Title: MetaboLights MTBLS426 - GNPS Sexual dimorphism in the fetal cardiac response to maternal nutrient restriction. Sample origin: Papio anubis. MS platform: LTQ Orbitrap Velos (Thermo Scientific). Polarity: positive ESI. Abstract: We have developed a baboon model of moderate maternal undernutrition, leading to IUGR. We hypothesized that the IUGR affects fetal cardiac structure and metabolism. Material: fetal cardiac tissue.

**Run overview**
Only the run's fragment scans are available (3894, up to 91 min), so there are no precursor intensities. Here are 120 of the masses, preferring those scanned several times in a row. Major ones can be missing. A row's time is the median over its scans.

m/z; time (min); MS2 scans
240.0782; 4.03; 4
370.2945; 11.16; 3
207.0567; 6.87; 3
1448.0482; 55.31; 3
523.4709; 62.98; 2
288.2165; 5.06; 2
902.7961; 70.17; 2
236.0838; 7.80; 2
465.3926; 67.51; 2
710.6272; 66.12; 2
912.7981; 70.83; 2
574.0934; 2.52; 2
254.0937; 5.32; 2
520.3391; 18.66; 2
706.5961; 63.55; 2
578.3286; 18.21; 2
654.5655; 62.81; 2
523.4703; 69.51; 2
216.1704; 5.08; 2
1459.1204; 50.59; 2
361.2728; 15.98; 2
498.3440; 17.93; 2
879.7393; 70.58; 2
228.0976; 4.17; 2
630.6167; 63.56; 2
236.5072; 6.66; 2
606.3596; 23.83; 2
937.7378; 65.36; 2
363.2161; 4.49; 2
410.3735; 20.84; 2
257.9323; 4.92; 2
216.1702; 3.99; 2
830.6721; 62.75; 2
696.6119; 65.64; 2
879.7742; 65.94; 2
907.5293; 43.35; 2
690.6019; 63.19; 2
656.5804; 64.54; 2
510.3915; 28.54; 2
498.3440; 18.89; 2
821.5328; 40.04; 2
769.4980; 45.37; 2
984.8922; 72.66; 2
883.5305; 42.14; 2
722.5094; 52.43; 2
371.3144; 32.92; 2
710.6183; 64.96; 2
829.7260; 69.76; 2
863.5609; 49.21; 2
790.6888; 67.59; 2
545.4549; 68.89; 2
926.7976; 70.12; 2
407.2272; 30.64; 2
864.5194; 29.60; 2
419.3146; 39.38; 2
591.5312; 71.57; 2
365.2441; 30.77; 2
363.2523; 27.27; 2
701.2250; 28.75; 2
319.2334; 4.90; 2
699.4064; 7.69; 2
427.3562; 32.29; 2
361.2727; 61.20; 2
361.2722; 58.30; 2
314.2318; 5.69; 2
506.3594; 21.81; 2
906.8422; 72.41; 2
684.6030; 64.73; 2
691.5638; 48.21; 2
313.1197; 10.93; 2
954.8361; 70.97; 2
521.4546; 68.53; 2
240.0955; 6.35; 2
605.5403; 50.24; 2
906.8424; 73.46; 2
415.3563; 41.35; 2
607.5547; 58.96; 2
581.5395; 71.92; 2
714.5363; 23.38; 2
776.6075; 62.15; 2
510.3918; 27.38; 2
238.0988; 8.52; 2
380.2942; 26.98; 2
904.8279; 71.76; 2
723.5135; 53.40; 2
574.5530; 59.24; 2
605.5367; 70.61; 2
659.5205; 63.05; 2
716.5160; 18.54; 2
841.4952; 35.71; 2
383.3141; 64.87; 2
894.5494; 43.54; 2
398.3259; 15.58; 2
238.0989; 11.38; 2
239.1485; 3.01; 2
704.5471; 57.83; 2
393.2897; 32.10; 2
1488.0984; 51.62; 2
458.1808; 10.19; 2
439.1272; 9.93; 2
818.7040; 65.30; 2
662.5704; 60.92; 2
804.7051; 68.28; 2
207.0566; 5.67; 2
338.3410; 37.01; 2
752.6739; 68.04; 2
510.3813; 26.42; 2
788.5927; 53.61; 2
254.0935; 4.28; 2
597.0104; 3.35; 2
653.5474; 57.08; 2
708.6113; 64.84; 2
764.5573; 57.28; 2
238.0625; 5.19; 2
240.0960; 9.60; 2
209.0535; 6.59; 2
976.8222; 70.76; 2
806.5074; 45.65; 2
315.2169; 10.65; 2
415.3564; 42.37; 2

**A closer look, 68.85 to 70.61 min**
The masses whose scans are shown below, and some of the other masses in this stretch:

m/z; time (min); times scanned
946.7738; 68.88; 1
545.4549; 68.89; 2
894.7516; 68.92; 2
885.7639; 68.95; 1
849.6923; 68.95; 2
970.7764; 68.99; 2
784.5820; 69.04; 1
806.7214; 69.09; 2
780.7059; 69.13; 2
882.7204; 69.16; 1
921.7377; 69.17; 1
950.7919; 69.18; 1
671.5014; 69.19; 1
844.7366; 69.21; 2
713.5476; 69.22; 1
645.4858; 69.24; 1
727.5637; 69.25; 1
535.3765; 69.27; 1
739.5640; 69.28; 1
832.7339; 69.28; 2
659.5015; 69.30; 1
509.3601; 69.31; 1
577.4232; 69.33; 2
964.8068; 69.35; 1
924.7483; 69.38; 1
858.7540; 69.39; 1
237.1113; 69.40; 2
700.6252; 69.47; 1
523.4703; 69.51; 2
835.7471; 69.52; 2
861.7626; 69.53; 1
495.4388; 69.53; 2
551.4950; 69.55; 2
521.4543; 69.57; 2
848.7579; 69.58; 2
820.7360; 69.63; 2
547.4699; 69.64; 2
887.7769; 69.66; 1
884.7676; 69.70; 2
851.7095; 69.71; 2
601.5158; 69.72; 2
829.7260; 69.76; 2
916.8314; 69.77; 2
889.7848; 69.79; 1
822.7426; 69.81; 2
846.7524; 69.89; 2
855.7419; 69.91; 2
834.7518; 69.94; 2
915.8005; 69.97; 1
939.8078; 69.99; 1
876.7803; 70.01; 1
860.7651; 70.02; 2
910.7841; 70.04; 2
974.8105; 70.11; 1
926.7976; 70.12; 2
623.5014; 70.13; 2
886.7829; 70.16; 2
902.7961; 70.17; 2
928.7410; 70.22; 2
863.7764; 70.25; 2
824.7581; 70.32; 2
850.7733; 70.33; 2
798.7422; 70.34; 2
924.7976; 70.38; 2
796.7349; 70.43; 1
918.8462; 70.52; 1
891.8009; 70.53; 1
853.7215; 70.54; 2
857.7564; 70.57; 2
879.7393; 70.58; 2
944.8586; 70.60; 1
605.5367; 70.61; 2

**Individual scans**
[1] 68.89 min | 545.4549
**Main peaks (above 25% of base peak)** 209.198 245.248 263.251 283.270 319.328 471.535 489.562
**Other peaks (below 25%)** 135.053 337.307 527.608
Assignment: The ion is C35H61O4+. This scan alone may not settle the call. Some main peaks are unassigned, so the spectrum may be mixed.

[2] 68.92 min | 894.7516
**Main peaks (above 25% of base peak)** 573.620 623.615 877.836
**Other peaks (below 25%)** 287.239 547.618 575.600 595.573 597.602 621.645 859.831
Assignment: The ion is C57H100NO6+. (p = 0.93).
Annotated peaks: 547.618 C39H79+; 623.615 C44H79O+

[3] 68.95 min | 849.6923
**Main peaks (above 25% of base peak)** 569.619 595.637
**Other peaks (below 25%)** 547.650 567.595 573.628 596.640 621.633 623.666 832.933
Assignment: Best ion formula, uncertain: C53H94NaO6+.
Annotated peaks: 595.637 C40H83O2+; 623.666 C42H87O2+

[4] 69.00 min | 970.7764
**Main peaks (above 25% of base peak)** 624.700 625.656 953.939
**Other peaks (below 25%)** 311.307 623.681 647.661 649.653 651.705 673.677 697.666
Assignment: Best ion formula, uncertain: C63H102NO6+. What was isolated is the M+2 isotope of that ion.

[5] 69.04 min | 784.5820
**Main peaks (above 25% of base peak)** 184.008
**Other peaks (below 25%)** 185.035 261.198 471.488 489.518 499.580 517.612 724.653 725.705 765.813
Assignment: Best ion formula, uncertain: C44H83NO8P+.

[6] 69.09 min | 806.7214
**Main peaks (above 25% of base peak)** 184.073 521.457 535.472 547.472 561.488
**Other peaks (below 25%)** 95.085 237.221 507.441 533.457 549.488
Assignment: Level 3: TG 47:2 | C50H92O6 | [M+NH4]+.
Annotated peaks: 95.085 C7H11+; 237.221 C16H29O+; 507.441 C32H59O4+; 521.457 C33H61O4+; 533.457 C34H61O4+; 535.472 C34H63O4+; 547.472 C35H63O4+; 549.488 C35H65O4+; 561.488 C36H65O4+

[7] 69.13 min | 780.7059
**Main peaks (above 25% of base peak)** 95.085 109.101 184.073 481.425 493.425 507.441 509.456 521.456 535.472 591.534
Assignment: [M+NH4]+ of TG 45:1, C48H90O6 (rule-based lipid annotation).
Annotated peaks: 95.085 C7H11+; 109.101 C8H13+; 481.425 C30H57O4+; 493.425 C31H57O4+; 507.441 C32H59O4+; 509.456 C32H61O4+; 521.456 C33H61O4+; 535.472 C34H63O4+; 591.534 C38H71O4+

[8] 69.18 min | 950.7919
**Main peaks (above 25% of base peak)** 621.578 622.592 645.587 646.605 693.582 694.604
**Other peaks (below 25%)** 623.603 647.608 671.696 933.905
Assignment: Best ion formula, uncertain: C57H109NO7P+. (p = 0.53).
Annotated peaks: 621.578 C40H77O4+; 622.592 C43H76NO+; 693.582 C42H80NO4P+•

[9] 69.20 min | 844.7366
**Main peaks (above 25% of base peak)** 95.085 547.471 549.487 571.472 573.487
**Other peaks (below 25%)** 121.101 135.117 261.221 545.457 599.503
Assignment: Level 3: TG 50:4 | C53H94O6 | [M+NH4]+.
Annotated peaks: 95.085 C7H11+; 121.101 C9H13+; 135.117 C10H15+; 261.221 C18H29O+; 545.457 C35H61O4+; 547.471 C35H63O4+; 549.487 C35H65O4+; 571.472 C37H63O4+; 573.487 C37H65O4+; 599.503 C39H67O4+

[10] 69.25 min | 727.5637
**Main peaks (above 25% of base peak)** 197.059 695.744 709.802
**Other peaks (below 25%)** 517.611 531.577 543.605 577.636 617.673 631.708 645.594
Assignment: Best ion formula, uncertain: C49H75O4+. Some main peaks are unassigned, so the spectrum may be mixed.

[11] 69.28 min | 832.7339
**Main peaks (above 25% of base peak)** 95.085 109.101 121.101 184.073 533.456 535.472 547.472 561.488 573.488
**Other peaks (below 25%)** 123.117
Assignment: Level 3: TG 49:3 | C52H94O6 | [M+NH4]+.
Annotated peaks: 95.085 C7H11+; 109.101 C8H13+; 121.101 C9H13+; 123.117 C9H15+; 533.456 C34H61O4+; 535.472 C34H63O4+; 547.472 C35H63O4+; 561.488 C36H65O4+; 573.488 C37H65O4+

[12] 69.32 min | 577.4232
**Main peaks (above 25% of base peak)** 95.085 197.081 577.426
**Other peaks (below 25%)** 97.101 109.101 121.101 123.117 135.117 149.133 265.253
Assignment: The ion is C38H57O4+. (p = 0.96).
Annotated peaks: 95.085 C7H11+; 97.101 C7H13+; 109.101 C8H13+; 121.101 C9H13+; 123.117 C9H15+; 135.117 C10H15+; 149.133 C11H17+; 197.081 C10H13O4+; 265.253 C18H33O+; 577.426 precursor

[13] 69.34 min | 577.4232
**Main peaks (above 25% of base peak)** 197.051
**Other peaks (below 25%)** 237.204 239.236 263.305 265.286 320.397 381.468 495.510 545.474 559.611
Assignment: The ion is C38H57O4+. This scan alone may not settle the call. Some main peaks are unassigned, so the spectrum may be mixed.

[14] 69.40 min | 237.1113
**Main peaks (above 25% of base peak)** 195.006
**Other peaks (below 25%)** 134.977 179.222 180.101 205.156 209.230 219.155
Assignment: The ion is C13H17O4+. This scan alone may not settle the call. Some main peaks are unassigned, so the spectrum may be mixed.

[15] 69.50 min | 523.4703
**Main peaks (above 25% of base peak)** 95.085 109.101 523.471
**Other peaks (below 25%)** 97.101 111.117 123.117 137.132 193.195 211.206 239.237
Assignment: Best ion formula, uncertain: C33H63O4+.
Annotated peaks: 95.085 C7H11+; 97.101 C7H13+; 109.101 C8H13+; 111.117 C8H15+; 123.117 C9H15+; 137.132 C10H17+; 193.195 C14H25+; 211.206 C14H27O+; 239.237 C16H31O+; 523.471 precursor

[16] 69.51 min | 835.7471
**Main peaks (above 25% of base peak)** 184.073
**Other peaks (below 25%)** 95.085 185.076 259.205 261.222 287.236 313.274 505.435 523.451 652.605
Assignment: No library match. No formula scored well. Small ions: 95.085 C7H11+.

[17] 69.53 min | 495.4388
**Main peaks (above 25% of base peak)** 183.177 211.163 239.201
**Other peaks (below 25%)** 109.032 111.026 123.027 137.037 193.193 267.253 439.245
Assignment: The ion is C31H59O4+. This scan alone may not settle the call. Some main peaks are unassigned, so the spectrum may be mixed.

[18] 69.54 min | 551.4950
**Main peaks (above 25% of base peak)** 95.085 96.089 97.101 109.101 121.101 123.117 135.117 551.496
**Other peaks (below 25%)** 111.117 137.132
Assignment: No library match. No formula scored well. Small ions: 137.132 C10H17+, 135.117 C10H15+, 123.117 C9H15+, 121.101 C9H13+, 111.117 C8H15+, 109.101 C8H13+, 97.101 C7H13+, 95.085 C7H11+.

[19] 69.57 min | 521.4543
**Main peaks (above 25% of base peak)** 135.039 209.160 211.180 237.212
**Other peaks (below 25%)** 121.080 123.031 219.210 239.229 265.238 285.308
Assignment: The ion is C33H61O4+. This scan alone may not settle the call. Some main peaks are unassigned, so the spectrum may be mixed.

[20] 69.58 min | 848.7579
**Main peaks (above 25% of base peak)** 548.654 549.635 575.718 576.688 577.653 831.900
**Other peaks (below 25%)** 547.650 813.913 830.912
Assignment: Best ion formula, uncertain: C53H100NO6+. What was isolated is the M+2 isotope of that ion.

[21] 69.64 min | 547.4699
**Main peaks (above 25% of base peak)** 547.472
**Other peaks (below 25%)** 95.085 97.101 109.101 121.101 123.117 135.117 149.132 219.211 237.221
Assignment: The ion is C35H63O4+. (p = 0.97). Likely class: Glycerolipids.
Annotated peaks: 95.085 C7H11+; 97.101 C7H13+; 109.101 C8H13+; 121.101 C9H13+; 123.117 C9H15+; 135.117 C10H15+; 149.132 C11H17+; 219.211 C16H27+; 237.221 C16H29O+; 547.472 precursor

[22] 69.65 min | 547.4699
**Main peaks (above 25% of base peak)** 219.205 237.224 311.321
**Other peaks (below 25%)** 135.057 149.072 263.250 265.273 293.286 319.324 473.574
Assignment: Best ion formula, uncertain: C35H63O4+. Some main peaks are unassigned, so the spectrum may be mixed.

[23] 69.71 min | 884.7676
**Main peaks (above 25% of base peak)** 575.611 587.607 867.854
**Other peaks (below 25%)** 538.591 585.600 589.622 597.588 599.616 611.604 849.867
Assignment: Best ion formula, uncertain: C56H102NO6+.

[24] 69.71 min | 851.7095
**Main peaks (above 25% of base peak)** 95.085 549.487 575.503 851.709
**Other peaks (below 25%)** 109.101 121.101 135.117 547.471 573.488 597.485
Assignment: C53H96NaO6+; most likely C53H96O6 as [M+Na]+. No structure assigned. (p = 0.89).
Annotated peaks: 95.085 C7H11+; 109.101 C8H13+; 121.101 C9H13+; 135.117 C10H15+; 851.709 precursor

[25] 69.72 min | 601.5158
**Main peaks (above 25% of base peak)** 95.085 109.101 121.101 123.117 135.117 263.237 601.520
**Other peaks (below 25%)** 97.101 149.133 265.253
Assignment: C39H69O4+; most likely C39H70O5 as [M+H-H2O]+. No structure assigned. (p = 0.85).
Annotated peaks: 95.085 C7H11+; 97.101 C7H13+; 109.101 C8H13+; 121.101 C9H13+; 123.117 C9H15+; 135.117 C10H15+; 149.133 C11H17+; 263.237 C18H31O+; 265.253 C18H33O+; 601.520 precursor

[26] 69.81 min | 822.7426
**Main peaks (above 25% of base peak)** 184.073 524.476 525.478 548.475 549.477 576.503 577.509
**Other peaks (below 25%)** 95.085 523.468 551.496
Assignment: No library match. No formula scored well. Small ions: 95.085 C7H11+.

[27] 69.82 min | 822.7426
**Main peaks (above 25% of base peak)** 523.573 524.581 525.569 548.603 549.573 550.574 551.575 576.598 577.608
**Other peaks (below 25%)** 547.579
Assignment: Best ion formula, uncertain: C51H98NO6+. What was isolated is the M+2 isotope of that ion.

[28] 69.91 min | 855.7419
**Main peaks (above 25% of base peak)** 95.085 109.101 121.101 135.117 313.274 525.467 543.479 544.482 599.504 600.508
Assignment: C55H99O6+; most likely C55H98O6 as [M+H]+. No structure assigned. (p = 0.89).
Annotated peaks: 95.085 C7H11+; 109.101 C8H13+; 121.101 C9H13+; 135.117 C10H15+; 313.274 C19H37O3+; 525.467 C36H61O2+; 543.479 C36H63O3+; 544.482 C36H64O3+•; 599.504 C39H67O4+; 600.508 C39H68O4+•

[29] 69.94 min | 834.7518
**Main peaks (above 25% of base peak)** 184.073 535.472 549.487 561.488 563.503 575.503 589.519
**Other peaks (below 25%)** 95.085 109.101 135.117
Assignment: [M+NH4]+ of TG 49:2, C52H96O6 (rule-based lipid annotation).
Annotated peaks: 95.085 C7H11+; 109.101 C8H13+; 135.117 C10H15+; 535.472 C34H63O4+; 549.487 C35H65O4+; 561.488 C36H65O4+; 563.503 C36H67O4+; 575.503 C37H67O4+; 589.519 C38H69O4+

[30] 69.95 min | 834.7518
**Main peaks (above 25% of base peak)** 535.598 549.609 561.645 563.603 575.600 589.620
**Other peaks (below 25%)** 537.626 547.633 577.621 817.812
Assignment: The ion is C52H100NO6+. This scan alone may not settle the call.

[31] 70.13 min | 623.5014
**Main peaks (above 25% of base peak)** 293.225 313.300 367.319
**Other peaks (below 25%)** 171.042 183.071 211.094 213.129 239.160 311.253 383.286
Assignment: The ion is C41H67O4+. This scan alone may not settle the call. Some main peaks are unassigned, so the spectrum may be mixed.

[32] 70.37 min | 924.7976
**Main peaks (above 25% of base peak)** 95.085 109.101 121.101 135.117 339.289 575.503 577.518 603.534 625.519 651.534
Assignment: Level 3: TG 56:6 | C59H102O6 | [M+NH4]+.
Annotated peaks: 95.085 C7H11+; 109.101 C8H13+; 121.101 C9H13+; 135.117 C10H15+; 339.289 C21H39O3+; 575.503 C37H67O4+; 577.518 C37H69O4+; 603.534 C39H71O4+; 625.519 C41H69O4+; 651.534 C43H71O4+

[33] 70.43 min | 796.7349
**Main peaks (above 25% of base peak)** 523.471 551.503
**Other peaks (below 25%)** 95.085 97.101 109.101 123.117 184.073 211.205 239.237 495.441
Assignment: Level 3: TG 46:0 | C49H94O6 | [M+NH4]+.
Annotated peaks: 95.085 C7H11+; 109.101 C8H13+; 123.117 C9H15+; 211.205 C14H27O+; 239.237 C16H31O+; 495.441 C31H59O4+; 523.471 C33H63O4+; 551.503 C35H67O4+

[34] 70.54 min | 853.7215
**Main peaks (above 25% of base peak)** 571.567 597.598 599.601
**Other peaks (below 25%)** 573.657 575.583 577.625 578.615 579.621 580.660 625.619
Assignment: C53H98NaO6+; most likely C53H98O6 as [M+Na]+. No structure assigned. This scan alone may not settle the call. (p = 0.89).
Annotated peaks: 571.567 C36H75O4+; 577.625 C40H81O+; 597.598 C42H77O+

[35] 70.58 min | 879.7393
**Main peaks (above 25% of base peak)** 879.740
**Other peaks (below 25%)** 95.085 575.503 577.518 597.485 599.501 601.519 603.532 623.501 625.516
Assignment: C55H100NaO6+; most likely C55H100O6 as [M+Na]+. No structure assigned. (p = 0.97).
Annotated peaks: 95.085 C7H11+; 601.519 C39H69O4+; 623.501 C39H68NaO4+; 879.740 precursor

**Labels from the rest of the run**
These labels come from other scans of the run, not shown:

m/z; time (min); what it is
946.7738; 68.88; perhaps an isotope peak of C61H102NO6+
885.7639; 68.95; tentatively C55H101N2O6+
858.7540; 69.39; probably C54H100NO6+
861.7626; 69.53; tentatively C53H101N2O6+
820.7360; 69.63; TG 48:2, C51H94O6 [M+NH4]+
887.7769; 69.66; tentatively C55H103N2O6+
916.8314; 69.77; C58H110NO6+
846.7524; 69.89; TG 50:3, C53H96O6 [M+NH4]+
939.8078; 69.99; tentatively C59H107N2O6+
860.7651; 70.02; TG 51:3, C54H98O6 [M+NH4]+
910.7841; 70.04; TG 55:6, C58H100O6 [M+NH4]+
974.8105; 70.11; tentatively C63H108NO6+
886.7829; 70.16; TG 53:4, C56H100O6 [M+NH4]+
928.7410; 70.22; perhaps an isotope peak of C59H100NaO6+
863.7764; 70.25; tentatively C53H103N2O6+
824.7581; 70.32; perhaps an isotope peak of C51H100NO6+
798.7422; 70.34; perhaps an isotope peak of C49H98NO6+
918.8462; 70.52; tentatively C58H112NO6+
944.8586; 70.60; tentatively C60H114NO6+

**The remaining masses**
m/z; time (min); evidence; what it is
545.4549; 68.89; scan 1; probably C35H61O4+ (the spectrum may be mixed)
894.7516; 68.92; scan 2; C57H100NO6+
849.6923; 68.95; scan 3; tentatively C53H94NaO6+
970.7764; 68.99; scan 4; perhaps an isotope peak of C63H102NO6+
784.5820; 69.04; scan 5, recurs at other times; tentatively C44H83NO8P+ (perhaps background, or a peak's tail)
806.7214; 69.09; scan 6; TG 47:2, C50H92O6 [M+NH4]+
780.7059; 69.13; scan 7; TG 45:1, C48H90O6 [M+NH4]+
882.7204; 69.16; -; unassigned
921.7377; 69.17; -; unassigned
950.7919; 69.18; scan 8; tentatively C57H109NO7P+
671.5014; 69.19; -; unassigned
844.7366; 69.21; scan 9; TG 50:4, C53H94O6 [M+NH4]+
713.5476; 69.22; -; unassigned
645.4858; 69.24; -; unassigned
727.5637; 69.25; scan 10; tentatively C49H75O4+ (the spectrum may be mixed)
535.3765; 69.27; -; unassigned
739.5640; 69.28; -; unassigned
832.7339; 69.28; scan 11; TG 49:3, C52H94O6 [M+NH4]+
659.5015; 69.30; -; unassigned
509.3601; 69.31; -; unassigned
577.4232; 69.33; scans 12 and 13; C38H57O4+
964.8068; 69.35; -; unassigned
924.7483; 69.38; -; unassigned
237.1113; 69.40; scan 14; probably C13H17O4+ (the spectrum may be mixed)
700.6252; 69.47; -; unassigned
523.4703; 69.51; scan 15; tentatively C33H63O4+
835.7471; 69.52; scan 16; unassigned
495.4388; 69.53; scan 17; probably C31H59O4+ (the spectrum may be mixed)
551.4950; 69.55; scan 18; unassigned
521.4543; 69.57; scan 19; probably C33H61O4+ (the spectrum may be mixed)
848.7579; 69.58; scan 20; perhaps an isotope peak of C53H100NO6+
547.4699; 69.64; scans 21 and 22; C35H63O4+
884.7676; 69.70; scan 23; tentatively C56H102NO6+
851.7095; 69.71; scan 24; probably C53H96O6 [M+Na]+
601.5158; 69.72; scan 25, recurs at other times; probably C39H70O5 [M+H-H2O]+ (perhaps background, or a peak's tail)
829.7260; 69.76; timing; probably [M+H]+ of the molecule that gives 851.7095 (C53H96O6)
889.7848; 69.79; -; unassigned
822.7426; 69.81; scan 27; perhaps an isotope peak of C51H98NO6+
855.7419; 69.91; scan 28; probably C55H98O6 [M+H]+
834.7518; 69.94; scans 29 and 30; TG 49:2, C52H96O6 [M+NH4]+
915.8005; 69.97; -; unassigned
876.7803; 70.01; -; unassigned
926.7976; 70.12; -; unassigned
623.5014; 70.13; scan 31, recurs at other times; probably C41H67O4+ (the spectrum may be mixed) (perhaps background, or a peak's tail)
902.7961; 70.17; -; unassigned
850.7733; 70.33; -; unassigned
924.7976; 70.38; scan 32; TG 56:6, C59H102O6 [M+NH4]+
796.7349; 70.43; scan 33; TG 46:0, C49H94O6 [M+NH4]+
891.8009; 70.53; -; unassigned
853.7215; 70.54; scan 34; probably C53H98O6 [M+Na]+
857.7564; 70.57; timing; probably [M+H]+ of the molecule that gives 879.7393 (C55H100O6)
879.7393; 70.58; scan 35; probably C55H100O6 [M+Na]+
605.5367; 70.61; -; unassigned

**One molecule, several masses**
- At 69.71 min, 2 masses probably come from one molecule, C53H96O6: 851.7095 [M+Na]+ and 829.7260 [M+H]+.
- At 70.58 min, 2 masses probably come from one molecule, C55H100O6: 879.7393 [M+Na]+ and 857.7564 [M+H]+.